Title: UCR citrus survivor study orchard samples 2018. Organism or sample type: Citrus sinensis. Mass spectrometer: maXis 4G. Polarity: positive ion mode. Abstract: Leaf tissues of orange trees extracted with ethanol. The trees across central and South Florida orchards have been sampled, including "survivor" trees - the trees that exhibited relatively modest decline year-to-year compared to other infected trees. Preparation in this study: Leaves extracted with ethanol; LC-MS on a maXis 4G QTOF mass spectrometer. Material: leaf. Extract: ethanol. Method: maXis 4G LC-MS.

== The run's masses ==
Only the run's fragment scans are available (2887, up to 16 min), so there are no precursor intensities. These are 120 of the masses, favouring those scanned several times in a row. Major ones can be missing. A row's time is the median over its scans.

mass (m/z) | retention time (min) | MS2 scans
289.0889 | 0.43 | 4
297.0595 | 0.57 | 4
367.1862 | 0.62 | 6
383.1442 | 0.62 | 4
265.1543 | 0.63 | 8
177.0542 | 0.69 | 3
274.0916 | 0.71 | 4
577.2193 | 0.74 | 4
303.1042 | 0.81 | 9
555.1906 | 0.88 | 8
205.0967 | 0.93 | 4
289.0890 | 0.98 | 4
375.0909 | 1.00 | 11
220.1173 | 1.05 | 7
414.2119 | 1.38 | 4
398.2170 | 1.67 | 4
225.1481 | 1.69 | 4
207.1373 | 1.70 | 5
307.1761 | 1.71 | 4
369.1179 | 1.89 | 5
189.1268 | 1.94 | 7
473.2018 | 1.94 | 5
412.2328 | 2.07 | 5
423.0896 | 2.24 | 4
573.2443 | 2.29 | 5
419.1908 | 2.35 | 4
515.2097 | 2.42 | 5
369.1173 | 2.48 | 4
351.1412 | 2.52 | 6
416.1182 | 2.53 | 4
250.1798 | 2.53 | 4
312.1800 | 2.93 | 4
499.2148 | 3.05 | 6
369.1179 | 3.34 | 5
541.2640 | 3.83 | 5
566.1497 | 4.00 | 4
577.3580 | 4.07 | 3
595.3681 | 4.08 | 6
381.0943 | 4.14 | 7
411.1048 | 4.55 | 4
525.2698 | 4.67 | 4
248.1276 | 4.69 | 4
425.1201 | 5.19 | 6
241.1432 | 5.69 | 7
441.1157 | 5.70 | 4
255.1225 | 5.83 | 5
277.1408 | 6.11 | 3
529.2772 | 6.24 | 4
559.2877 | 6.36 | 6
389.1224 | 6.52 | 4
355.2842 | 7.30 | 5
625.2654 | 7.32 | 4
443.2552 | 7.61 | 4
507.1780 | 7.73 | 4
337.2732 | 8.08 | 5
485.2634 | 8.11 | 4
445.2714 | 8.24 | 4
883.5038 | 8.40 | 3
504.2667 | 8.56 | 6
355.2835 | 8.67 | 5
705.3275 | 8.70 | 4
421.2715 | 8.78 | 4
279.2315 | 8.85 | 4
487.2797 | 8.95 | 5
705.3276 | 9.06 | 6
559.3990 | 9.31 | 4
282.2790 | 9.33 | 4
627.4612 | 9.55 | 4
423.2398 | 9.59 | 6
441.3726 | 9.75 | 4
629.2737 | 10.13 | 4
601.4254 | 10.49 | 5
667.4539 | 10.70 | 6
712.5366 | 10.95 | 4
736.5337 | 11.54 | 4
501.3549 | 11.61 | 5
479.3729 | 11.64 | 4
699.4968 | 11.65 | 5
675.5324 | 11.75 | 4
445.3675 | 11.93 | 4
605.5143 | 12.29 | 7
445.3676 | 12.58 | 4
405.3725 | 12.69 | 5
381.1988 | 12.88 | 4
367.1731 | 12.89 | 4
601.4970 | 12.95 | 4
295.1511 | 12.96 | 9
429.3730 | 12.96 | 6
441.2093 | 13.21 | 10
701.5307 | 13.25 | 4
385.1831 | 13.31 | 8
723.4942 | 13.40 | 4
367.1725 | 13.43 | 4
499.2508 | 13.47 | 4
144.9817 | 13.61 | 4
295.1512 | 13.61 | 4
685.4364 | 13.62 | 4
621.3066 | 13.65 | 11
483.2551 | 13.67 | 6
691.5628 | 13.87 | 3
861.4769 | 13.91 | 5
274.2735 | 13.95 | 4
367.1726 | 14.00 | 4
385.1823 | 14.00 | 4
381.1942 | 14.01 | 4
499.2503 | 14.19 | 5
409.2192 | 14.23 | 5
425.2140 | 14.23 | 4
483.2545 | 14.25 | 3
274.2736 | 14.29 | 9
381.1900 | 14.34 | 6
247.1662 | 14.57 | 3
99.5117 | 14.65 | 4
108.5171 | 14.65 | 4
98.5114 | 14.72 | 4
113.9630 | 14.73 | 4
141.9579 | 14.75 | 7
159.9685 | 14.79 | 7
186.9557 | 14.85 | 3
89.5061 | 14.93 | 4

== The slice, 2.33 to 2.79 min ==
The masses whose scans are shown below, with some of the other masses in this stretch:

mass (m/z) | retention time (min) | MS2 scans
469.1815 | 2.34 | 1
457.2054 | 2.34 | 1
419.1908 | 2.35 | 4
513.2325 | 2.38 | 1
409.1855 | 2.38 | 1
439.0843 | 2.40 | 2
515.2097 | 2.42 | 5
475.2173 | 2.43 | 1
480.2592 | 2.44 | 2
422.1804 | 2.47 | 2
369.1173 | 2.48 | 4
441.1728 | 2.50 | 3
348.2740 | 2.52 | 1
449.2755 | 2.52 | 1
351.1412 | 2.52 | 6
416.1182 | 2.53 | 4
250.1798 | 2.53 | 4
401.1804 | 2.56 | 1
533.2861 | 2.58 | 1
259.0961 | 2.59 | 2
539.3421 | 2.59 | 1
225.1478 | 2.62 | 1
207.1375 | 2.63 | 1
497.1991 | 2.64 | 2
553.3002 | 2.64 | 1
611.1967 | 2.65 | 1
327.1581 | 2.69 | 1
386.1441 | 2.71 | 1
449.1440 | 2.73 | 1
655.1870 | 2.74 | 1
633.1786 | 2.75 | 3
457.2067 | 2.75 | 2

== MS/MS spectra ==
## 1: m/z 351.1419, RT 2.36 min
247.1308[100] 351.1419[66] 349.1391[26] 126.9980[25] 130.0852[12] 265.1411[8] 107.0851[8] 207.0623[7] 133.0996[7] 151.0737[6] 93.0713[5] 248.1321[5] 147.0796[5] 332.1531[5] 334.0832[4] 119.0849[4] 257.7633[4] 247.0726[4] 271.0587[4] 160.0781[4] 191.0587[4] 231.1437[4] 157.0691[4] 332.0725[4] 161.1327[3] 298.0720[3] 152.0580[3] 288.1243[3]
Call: Tentative composition C16H24NaO7+. A better scan would help confirm this. (p = 0.81).
Peak assignments: m/z 351.1419 precursor; m/z 207.0623 C9H12NaO4+ (C7H12O3 lost); m/z 151.0737 C9H11O2+; m/z 147.0796 C10H11O+; m/z 133.0996 C10H13+; m/z 119.0849 C9H11+; m/z 107.0851 C8H11+

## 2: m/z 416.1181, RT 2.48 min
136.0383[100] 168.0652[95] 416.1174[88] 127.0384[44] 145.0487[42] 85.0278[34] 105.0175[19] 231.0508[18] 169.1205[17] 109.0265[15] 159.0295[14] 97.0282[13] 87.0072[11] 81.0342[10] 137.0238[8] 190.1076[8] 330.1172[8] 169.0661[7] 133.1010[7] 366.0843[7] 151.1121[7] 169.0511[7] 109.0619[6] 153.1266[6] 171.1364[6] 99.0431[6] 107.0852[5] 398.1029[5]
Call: Likely formula C17H21NO11 ([M+H]+, ion C17H22NO11+). (p = 0.97).
Peak assignments: m/z 416.1174 precursor; m/z 330.1172 C14H20NO8+ (C3H2O3 lost); m/z 231.0508 C12H9NO4+•; m/z 190.1076 C8H16NO4+; m/z 169.1205 C10H17O2+; m/z 168.0652 C8H10NO3+; m/z 153.1266 C10H17O+; m/z 145.0487 C6H9O4+; m/z 136.0383 C7H6NO2+; m/z 133.1010 C10H13+; m/z 127.0384 C6H7O3+; m/z 107.0852 C8H11+; m/z 105.0175 C3H5O4+; m/z 99.0431 C5H7O2+; m/z 97.0282 C5H5O2+; m/z 87.0072 C3H3O3+; m/z 85.0278 C4H5O2+

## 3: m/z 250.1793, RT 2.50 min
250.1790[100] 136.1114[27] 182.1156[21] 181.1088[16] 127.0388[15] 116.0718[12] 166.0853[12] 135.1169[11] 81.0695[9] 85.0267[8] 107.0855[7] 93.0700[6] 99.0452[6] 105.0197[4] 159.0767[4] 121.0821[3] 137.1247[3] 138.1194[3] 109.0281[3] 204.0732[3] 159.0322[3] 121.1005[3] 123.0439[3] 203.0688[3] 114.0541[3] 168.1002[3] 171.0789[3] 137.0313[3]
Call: Tentative composition C15H24NO2+. (p = 0.65).
Peak assignments: m/z 250.1790 precursor; m/z 182.1156 C10H16NO2+ (C5H8 lost); m/z 181.1088 C10H15NO2+•; m/z 168.1002 C9H14NO2+ (C6H10 lost); m/z 166.0853 C9H12NO2+ (C6H12 lost); m/z 136.1114 C9H14N+ (C6H10O2 lost); m/z 135.1169 C10H15+ (C5H9NO2 lost); m/z 123.0439 C7H7O2+ (C8H17N lost); m/z 121.1005 C9H13+ (C6H11NO2 lost); m/z 114.0541 C5H8NO2+ (C10H16 lost); m/z 109.0281 C6H5O2+ (C9H19N lost); m/z 107.0855 C8H11+ (C7H13NO2 lost); m/z 93.0700 C7H9+ (C8H15NO2 lost); m/z 81.0695 C6H9+ (C9H15NO2 lost)

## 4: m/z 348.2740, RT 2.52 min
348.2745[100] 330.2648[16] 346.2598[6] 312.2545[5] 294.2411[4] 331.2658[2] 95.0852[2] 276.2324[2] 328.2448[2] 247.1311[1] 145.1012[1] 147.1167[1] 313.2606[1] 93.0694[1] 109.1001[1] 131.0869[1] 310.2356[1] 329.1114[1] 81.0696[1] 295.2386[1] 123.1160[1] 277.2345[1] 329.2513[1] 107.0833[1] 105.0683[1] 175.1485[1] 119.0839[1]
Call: Tentative composition C18H38NO5+. A better scan would help confirm this.

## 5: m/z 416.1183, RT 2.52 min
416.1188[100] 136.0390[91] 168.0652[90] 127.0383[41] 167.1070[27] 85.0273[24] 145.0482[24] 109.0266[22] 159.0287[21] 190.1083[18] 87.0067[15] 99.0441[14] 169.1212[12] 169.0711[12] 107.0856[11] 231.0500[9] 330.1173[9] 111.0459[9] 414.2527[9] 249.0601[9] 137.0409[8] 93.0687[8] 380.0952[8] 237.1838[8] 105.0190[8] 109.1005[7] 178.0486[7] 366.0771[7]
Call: Likely formula C17H21NO11 ([M+H]+, ion C17H22NO11+). (p = 0.97).
Peak assignments: m/z 416.1188 precursor; m/z 380.0952 C17H18NO9+ (2 H2O lost); m/z 330.1173 C14H20NO8+ (C3H2O3 lost); m/z 249.0601 C9H13O8+ (C8H9NO3 lost); m/z 231.0500 C9H11O7+ (C8H11NO4 lost); m/z 178.0486 C9H8NO3+; m/z 169.1212 C10H17O2+; m/z 168.0652 C8H10NO3+; m/z 159.0287 C6H7O5+; m/z 145.0482 C6H9O4+; m/z 136.0390 C7H6NO2+; m/z 127.0383 C6H7O3+; m/z 109.1005 C8H13+; m/z 107.0856 C8H11+; m/z 99.0441 C5H7O2+; m/z 93.0687 C7H9+; m/z 87.0067 C3H3O3+; m/z 85.0273 C4H5O2+

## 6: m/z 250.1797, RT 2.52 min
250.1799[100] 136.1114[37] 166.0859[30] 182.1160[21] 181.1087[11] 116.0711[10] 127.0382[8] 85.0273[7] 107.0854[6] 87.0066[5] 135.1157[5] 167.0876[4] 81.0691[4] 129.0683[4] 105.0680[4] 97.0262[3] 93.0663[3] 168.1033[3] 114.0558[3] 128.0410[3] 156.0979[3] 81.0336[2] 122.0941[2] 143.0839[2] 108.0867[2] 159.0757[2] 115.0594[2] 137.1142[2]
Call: Likely formula C15H23NO2 ([M+H]+, ion C15H24NO2+). (p = 0.94). Class: Carboxylic acids and derivatives.
Peak assignments: m/z 250.1799 precursor; m/z 182.1160 C10H16NO2+ (C5H8 lost); m/z 181.1087 C10H15NO2+•; m/z 166.0859 C9H12NO2+ (C6H12 lost); m/z 136.1114 C9H14N+ (C6H10O2 lost); m/z 135.1157 C10H15+ (C5H9NO2 lost); m/z 129.0683 C10H9+; m/z 107.0854 C8H11+ (C7H13NO2 lost); m/z 85.0273 C4H5O2+ (C11H19N lost); m/z 81.0691 C6H9+ (C9H15NO2 lost); m/z 81.0336 C5H5O+ (C10H19NO lost)

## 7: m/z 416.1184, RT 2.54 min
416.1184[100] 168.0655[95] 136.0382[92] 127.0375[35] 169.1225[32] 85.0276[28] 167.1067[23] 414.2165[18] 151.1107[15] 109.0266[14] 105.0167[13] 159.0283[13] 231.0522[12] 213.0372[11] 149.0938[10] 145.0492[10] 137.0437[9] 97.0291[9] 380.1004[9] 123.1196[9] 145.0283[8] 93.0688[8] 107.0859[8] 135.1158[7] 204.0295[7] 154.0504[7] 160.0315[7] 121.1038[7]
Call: Likely formula C17H21NO11 ([M+H]+, ion C17H22NO11+). (p = 0.96).
Peak assignments: m/z 416.1184 precursor; m/z 231.0522 C12H9NO4+•; m/z 213.0372 C9H9O6+; m/z 169.1225 C10H17O2+; m/z 168.0655 C8H10NO3+; m/z 167.1067 C10H15O2+; m/z 159.0283 C6H7O5+; m/z 151.1107 C10H15O+; m/z 145.0492 C6H9O4+; m/z 145.0283 C9H5O2+; m/z 136.0382 C7H6NO2+; m/z 135.1158 C10H15+; m/z 127.0375 C6H7O3+; m/z 107.0859 C8H11+; m/z 105.0167 C3H5O4+; m/z 93.0688 C7H9+; m/z 85.0276 C4H5O2+

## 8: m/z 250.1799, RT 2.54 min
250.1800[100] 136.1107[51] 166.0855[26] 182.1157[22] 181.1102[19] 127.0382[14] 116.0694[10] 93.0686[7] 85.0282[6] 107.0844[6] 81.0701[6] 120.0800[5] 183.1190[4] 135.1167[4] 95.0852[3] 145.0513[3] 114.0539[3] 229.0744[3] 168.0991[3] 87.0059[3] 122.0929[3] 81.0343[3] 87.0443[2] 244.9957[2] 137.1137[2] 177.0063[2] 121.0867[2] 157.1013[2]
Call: Likely formula C15H23NO2 ([M+H]+, ion C15H24NO2+). (p = 0.95). Class: Carboxylic acids and derivatives.
Peak assignments: m/z 250.1800 precursor; m/z 182.1157 C10H16NO2+ (C5H8 lost); m/z 166.0855 C9H12NO2+ (C6H12 lost); m/z 136.1107 C9H14N+ (C6H10O2 lost); m/z 135.1167 C10H15+ (C5H9NO2 lost); m/z 120.0800 C8H10N+ (C7H14O2 lost); m/z 116.0694 C5H10NO2+ (C10H14 lost); m/z 114.0539 C5H8NO2+ (C10H16 lost); m/z 107.0844 C8H11+ (C7H13NO2 lost); m/z 95.0852 C7H11+ (C8H13NO2 lost); m/z 93.0686 C7H9+ (C8H15NO2 lost); m/z 87.0443 C4H7O2+ (C11H17N lost); m/z 85.0282 C4H5O2+ (C11H19N lost); m/z 81.0701 C6H9+ (C9H15NO2 lost)

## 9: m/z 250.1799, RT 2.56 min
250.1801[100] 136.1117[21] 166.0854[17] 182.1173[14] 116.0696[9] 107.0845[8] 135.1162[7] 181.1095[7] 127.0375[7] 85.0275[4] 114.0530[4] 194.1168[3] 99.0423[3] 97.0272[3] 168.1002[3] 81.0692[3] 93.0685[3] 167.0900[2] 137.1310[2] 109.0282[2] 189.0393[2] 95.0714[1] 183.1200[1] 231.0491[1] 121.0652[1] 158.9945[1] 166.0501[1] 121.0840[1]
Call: Likely formula C15H23NO2 ([M+H]+, ion C15H24NO2+). (p = 0.93). Class: Carboxylic acids and derivatives.
Peak assignments: m/z 250.1801 precursor; m/z 194.1168 C11H16NO2+ (C4H8 lost); m/z 182.1173 C10H16NO2+ (C5H8 lost); m/z 181.1095 C10H15NO2+•; m/z 168.1002 C9H14NO2+ (C6H10 lost); m/z 166.0854 C9H12NO2+ (C6H12 lost); m/z 137.1310 C10H17+ (C5H7NO2 lost); m/z 136.1117 C9H14N+ (C6H10O2 lost); m/z 135.1162 C10H15+ (C5H9NO2 lost); m/z 121.0652 C8H9O+ (C7H15NO lost); m/z 116.0696 C5H10NO2+ (C10H14 lost); m/z 109.0282 C6H5O2+ (C9H19N lost); m/z 107.0845 C8H11+ (C7H13NO2 lost); m/z 97.0272 C5H5O2+ (C10H19N lost); m/z 93.0685 C7H9+ (C8H15NO2 lost); m/z 85.0275 C4H5O2+ (C11H19N lost); m/z 81.0692 C6H9+ (C9H15NO2 lost)

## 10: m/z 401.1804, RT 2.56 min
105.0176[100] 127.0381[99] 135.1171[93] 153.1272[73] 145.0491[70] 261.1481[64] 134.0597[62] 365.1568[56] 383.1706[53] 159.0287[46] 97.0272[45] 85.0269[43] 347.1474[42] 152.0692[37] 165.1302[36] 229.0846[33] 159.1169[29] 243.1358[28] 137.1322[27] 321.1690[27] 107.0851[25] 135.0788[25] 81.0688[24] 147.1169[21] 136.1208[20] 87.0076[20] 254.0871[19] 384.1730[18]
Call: Likely formula C19H28O9 ([M+H]+, ion C19H29O9+). (p = 0.76).
Peak assignments: m/z 383.1706 C19H27O8+ (H2O lost); m/z 365.1568 C19H25O7+ (2 H2O lost); m/z 347.1474 C19H23O6+ (3 H2O lost); m/z 321.1690 C18H25O5+ (CH4O4 lost); m/z 261.1481 C16H21O3+ (C3H8O6 lost); m/z 243.1358 C16H19O2+; m/z 159.1169 C12H15+; m/z 159.0287 C6H7O5+; m/z 153.1272 C10H17O+; m/z 147.1169 C11H15+; m/z 145.0491 C6H9O4+; m/z 137.1322 C10H17+; m/z 135.1171 C10H15+; m/z 135.0788 C9H11O+; m/z 127.0381 C6H7O3+; m/z 107.0851 C8H11+; m/z 105.0176 C3H5O4+; m/z 97.0272 C5H5O2+; m/z 87.0076 C3H3O3+; m/z 85.0269 C4H5O2+; m/z 81.0688 C6H9+

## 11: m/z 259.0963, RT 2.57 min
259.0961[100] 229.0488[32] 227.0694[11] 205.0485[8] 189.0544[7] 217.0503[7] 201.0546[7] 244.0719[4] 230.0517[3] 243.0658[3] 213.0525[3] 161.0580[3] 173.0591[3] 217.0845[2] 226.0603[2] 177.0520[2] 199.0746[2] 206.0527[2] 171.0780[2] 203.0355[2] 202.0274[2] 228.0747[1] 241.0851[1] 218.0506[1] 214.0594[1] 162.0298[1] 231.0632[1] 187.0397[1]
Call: Composition C15H15O4+; not identified further. (p = 1.00). Class: Coumarins and derivatives.
Peak assignments: m/z 259.0961 precursor; m/z 244.0719 C14H12O4+•; m/z 241.0851 C15H13O3+ (H2O lost); m/z 229.0488 C13H9O4+ (C2H6 lost); m/z 227.0694 C14H11O3+ (CH4O lost); m/z 217.0845 C13H13O3+ (C2H2O lost); m/z 213.0525 C13H9O3+ (C2H6O lost); m/z 205.0485 C11H9O4+ (C4H6 lost); m/z 201.0546 C12H9O3+ (C3H6O lost); m/z 199.0746 C13H11O2+ (C2H4O2 lost); m/z 189.0544 C11H9O3+ (C4H6O lost); m/z 173.0591 C11H9O2+ (C4H6O2 lost); m/z 161.0580 C10H9O2+ (C5H6O2 lost)

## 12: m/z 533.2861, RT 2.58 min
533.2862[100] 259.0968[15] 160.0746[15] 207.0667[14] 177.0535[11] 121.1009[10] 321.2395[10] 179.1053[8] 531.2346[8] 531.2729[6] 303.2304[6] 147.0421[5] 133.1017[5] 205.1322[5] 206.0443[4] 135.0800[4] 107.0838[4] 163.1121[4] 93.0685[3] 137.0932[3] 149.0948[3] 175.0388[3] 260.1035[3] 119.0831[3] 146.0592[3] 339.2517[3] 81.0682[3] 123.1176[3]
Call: Tentative composition C28H41N2O8+. (p = 0.51).
Peak assignments: m/z 533.2862 precursor; m/z 339.2517 C20H35O4+ (C8H6N2O4 lost); m/z 321.2395 C20H33O3+; m/z 303.2304 C20H31O2+; m/z 260.1035 C15H16O4+•; m/z 259.0968 C15H15O4+; m/z 207.0667 C14H9NO+•; m/z 206.0443 C10H8NO4+; m/z 205.1322 C12H17N2O+; m/z 179.1053 C11H15O2+; m/z 177.0535 C10H9O3+; m/z 175.0388 C10H7O3+; m/z 160.0746 C10H10NO+; m/z 149.0948 C10H13O+; m/z 146.0592 C9H8NO+; m/z 135.0800 C9H11O+; m/z 121.1009 C9H13+; m/z 93.0685 C7H9+

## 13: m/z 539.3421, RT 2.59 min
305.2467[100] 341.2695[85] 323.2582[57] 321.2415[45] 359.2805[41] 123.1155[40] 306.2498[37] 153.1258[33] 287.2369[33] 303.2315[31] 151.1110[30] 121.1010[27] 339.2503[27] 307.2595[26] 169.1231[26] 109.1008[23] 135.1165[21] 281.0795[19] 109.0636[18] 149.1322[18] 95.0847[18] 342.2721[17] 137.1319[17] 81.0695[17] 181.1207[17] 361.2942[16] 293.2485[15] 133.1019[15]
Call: Precursor loses C6H12O6 to 359.2805. Small ions: 149.1322 C11H17+, 137.1319 C10H17+, 135.1165 C10H15+, 123.1155 C9H15+, 121.1010 C9H13+, 109.1008 C8H13+, 95.0847 C7H11+, 81.0695 C6H9+.

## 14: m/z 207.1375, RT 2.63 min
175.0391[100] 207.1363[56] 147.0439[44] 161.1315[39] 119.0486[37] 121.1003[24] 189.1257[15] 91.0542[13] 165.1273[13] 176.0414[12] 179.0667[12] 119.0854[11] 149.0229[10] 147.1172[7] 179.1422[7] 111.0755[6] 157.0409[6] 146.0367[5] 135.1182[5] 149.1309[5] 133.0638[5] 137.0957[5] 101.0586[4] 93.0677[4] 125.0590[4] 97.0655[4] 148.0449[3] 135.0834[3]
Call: Tentative composition C13H19O2+. A better scan would help confirm this.

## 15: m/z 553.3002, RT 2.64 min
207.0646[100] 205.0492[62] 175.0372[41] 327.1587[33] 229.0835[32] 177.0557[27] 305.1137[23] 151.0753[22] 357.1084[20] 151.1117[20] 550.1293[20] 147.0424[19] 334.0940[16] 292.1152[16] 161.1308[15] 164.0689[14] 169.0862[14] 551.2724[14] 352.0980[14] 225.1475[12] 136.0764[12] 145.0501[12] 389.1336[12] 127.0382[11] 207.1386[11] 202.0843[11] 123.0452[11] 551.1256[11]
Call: Tentative composition C29H45O10+. A better scan would help confirm this. (p = 0.81).
Peak assignments: m/z 229.0835 C14H13O3+; m/z 225.1475 C13H21O3+; m/z 207.0646 C11H11O4+; m/z 205.0492 C11H9O4+; m/z 175.0372 C10H7O3+; m/z 161.1308 C12H17+; m/z 151.1117 C10H15O+; m/z 151.0753 C9H11O2+; m/z 147.0424 C9H7O2+; m/z 127.0382 C6H7O3+

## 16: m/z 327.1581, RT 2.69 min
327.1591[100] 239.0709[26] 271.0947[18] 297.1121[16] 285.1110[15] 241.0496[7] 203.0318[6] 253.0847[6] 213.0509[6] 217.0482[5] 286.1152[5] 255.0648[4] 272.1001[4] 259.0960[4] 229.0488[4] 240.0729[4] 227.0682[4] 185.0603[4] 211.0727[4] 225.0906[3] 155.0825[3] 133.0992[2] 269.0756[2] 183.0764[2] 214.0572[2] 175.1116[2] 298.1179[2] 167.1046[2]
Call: Likely formula C20H22O4 ([M+H]+, ion C20H23O4+). (p = 0.97).
Chance of each structure for C20H22O4 [M+H]+: Dentatin, C=CC(C)(C)c1c2c(c(OC)c3ccc(=O)oc13)C=CC(C)(C)O2 29%; C=CC(C)(C)c1c(OC)c2c(c3ccc(=O)oc13)OC(C)(C)C=C2 17%; not listed 54%
Peak assignments: m/z 327.1591 precursor; m/z 297.1121 C18H17O4+ (C2H6 lost); m/z 285.1110 C17H17O4+ (C3H6 lost); m/z 271.0947 C16H15O4+ (C4H8 lost); m/z 259.0960 C15H15O4+ (C5H8 lost); m/z 255.0648 C15H11O4+ (C5H12 lost); m/z 253.0847 C16H13O3+ (C4H10O lost); m/z 241.0496 C14H9O4+ (C6H14 lost); m/z 229.0488 C13H9O4+ (C7H14 lost); m/z 227.0682 C14H11O3+ (C6H12O lost); m/z 225.0906 C15H13O2+ (C5H10O2 lost); m/z 217.0482 C12H9O4+ (C8H14 lost); m/z 203.0318 C11H7O4+ (C9H16 lost); m/z 175.1116 C12H15O+ (C8H8O3 lost)

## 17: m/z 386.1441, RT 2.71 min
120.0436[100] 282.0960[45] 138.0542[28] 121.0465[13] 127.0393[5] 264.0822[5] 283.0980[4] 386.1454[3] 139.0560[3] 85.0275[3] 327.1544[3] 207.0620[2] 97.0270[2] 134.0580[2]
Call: Likely formula C17H23NO9 ([M+H]+, ion C17H24NO9+). (p = 0.86). Class: Benzene and substituted derivatives.
Peak assignments: m/z 386.1454 precursor; m/z 282.0960 C13H16NO6+ (C4H8O3 lost); m/z 138.0542 C7H8NO2+; m/z 127.0393 C6H7O3+; m/z 120.0436 C7H6NO+

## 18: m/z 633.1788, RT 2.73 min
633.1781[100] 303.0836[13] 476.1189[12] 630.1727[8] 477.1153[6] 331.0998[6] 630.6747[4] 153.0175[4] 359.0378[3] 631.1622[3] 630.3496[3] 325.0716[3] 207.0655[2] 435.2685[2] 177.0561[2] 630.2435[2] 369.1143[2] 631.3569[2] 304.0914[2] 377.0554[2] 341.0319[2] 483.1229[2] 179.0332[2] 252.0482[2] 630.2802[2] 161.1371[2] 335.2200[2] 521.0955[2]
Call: Hesperidin, COc1ccc(C2CC(=O)c3c(O)cc(OC4OC(COC5OC(C)C(O)C(O)C5O)C(O)C(O)C4O)cc3O2)cc1O or a close isomer (C28H34O15, [M+Na]+). (p = 0.92). Class: Flavonoids.
Chance of each structure for C28H34O15 [M+Na]+: Hesperidin, COc1ccc(C2CC(=O)c3c(O)cc(OC4OC(COC5OC(C)C(O)C(O)C5O)C(O)C(O)C4O)cc3O2)cc1O 36%; Clematin, COc1cc(C2CC(=O)c3c(O)cc(OC4OC(COC5OC(C)C(O)C(O)C5O)C(O)C(O)C4O)cc3O2)ccc1O 11%; Neohesperidin, COc1ccc(C2CC(=O)c3c(O)cc(OC4OC(CO)C(O)C(O)C4OC4OC(C)C(O)C(O)C4O)cc3O2)cc1O 7%; COc1cc(C2CC(=O)c3c(O)cc(OC4OC(CO)C(O)C(O)C4OC4OC(C)C(O)C(O)C4O)cc3O2)ccc1O 5%; COc1ccc(C2CC(=O)c3c(O)cc(OC4OC(C(O)C5OC(C)C(O)C(O)C5O)C(O)C(O)C4O)cc3O2)cc1O 3%; not listed 38%
Peak assignments: m/z 633.1781 precursor; m/z 477.1153 C26H21O9+; m/z 377.0554 C10H17O15+; m/z 335.2200 C20H31O4+; m/z 325.0716 C9H18NaO11+; m/z 179.0332 C9H7O4+; m/z 153.0175 C7H5O4+

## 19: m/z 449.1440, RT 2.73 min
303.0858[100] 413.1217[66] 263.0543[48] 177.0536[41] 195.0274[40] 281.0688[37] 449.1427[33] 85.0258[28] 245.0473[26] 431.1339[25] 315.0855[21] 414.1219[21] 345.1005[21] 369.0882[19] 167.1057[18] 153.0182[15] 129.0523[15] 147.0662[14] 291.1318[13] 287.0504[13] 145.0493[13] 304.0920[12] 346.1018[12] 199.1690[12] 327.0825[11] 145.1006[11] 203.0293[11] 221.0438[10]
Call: Likely formula C22H24O10 ([M+H]+, ion C22H25O10+). (p = 0.76).
Chance of each structure for C22H24O10 [M+H]+: COc1ccc(C2CC(=O)c3c(O)cc(OC4OC(C)C(O)C(O)C4O)cc3O2)cc1O 5%; COc1cc(C2CC(=O)c3c(cc(O)cc3OC3OC(C)C(O)C(O)C3O)O2)ccc1O 5%; not listed 90%
Peak assignments: m/z 449.1427 precursor; m/z 431.1339 C22H23O9+ (H2O lost); m/z 413.1217 C22H21O8+ (2 H2O lost); m/z 346.1018 C18H18O7+•; m/z 327.0825 C18H15O6+ (C4H10O4 lost); m/z 315.0855 C17H15O6+ (C5H10O4 lost); m/z 303.0858 C16H15O6+ (C6H10O4 lost); m/z 263.0543 C13H11O6+ (C9H14O4 lost); m/z 221.0438 C11H9O5+; m/z 195.0274 C9H7O5+; m/z 177.0536 C10H9O3+; m/z 167.1057 C10H15O2+; m/z 153.0182 C7H5O4+; m/z 145.1006 C11H13+; m/z 145.0493 C6H9O4+

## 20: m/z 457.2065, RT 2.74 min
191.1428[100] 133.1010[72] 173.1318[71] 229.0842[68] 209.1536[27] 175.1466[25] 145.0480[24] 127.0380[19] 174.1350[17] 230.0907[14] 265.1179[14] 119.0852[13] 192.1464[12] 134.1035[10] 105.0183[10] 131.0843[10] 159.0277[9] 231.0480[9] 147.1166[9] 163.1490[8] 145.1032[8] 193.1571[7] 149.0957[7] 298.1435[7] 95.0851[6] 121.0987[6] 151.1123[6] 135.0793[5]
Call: Tentative composition C22H33O10+. (p = 0.81).
Peak assignments: m/z 231.0480 C9H11O7+; m/z 229.0842 C14H13O3+; m/z 209.1536 C13H21O2+; m/z 193.1571 C13H21O+; m/z 191.1428 C13H19O+; m/z 175.1466 C13H19+; m/z 173.1318 C13H17+; m/z 159.0277 C6H7O5+; m/z 149.0957 C10H13O+; m/z 147.1166 C11H15+; m/z 145.0480 C6H9O4+; m/z 135.0793 C9H11O+; m/z 133.1010 C10H13+; m/z 131.0843 C10H11+; m/z 127.0380 C6H7O3+; m/z 119.0852 C9H11+; m/z 105.0183 C3H5O4+; m/z 95.0851 C7H11+

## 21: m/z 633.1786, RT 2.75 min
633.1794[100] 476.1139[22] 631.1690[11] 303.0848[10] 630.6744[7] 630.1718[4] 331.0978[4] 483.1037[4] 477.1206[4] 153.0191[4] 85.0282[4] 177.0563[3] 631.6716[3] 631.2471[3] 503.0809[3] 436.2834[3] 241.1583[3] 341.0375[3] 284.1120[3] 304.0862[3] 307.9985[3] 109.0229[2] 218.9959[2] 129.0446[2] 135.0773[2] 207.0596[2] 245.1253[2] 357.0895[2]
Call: Likely COc1cc(C2CC(=O)c3c(O)cc(OC4OC(CO)C(O)C(O)C4OC4OC(C)C(O)C(O)C4O)cc3O2)ccc1O or a close isomer (C28H34O15, [M+Na]+). (p = 0.77).
Peak assignments: m/z 633.1794 precursor; m/z 331.0978 C12H20NaO9+; m/z 303.0848 C16H15O6+; m/z 241.1583 C17H21O+; m/z 135.0773 C7H12NaO+; m/z 85.0282 C4H5O2+

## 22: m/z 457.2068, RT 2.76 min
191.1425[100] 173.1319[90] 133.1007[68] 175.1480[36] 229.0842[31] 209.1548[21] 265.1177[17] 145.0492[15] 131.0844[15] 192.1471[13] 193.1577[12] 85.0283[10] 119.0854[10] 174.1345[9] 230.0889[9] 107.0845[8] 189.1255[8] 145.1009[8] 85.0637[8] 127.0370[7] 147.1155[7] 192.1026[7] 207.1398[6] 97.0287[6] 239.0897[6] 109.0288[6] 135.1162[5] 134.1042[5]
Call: Tentative composition C22H33O10+. (p = 0.81).
Peak assignments: m/z 239.0897 C12H15O5+; m/z 229.0842 C14H13O3+; m/z 193.1577 C13H21O+; m/z 191.1425 C13H19O+; m/z 189.1255 C13H17O+; m/z 175.1480 C13H19+; m/z 173.1319 C13H17+; m/z 147.1155 C11H15+; m/z 145.1009 C11H13+; m/z 145.0492 C6H9O4+; m/z 135.1162 C10H15+; m/z 133.1007 C10H13+; m/z 131.0844 C10H11+; m/z 119.0854 C9H11+; m/z 109.0288 C6H5O2+; m/z 107.0845 C8H11+; m/z 97.0287 C5H5O2+; m/z 85.0637 C5H9O+; m/z 85.0283 C4H5O2+

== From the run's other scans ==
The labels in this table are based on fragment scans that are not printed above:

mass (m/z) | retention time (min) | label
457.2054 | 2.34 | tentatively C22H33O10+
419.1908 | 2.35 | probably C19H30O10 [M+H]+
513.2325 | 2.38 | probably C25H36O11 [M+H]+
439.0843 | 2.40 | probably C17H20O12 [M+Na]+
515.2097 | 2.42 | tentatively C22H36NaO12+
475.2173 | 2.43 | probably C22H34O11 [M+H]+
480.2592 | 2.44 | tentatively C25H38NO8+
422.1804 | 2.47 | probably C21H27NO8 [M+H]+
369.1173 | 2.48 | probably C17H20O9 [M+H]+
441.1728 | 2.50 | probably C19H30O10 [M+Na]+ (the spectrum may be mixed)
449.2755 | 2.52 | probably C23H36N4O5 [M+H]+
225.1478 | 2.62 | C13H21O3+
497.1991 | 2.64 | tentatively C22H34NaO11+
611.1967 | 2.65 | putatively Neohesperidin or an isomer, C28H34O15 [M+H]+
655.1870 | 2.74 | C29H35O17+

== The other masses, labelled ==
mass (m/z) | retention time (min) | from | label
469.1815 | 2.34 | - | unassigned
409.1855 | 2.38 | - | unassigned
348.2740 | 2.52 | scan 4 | tentatively C18H38NO5+
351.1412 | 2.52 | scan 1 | tentatively C16H24NaO7+
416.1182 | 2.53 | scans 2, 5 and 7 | probably C17H21NO11 [M+H]+
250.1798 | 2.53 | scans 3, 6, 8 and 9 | probably C15H23NO2 [M+H]+
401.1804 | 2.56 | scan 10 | probably C19H28O9 [M+H]+
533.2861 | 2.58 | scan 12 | tentatively C28H41N2O8+
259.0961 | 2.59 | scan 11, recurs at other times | C15H15O4+ (perhaps background, or a peak's tail)
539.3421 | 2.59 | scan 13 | unassigned
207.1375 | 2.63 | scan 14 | tentatively C13H19O2+
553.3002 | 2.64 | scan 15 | tentatively C29H45O10+
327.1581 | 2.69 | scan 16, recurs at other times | probably C20H22O4 [M+H]+ (perhaps background, or a peak's tail)
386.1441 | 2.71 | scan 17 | probably C17H23NO9 [M+H]+
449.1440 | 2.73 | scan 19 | probably C22H24O10 [M+H]+
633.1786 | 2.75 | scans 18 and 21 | Hesperidin or an isomer, C28H34O15 [M+Na]+
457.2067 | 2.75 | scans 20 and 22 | tentatively C22H33O10+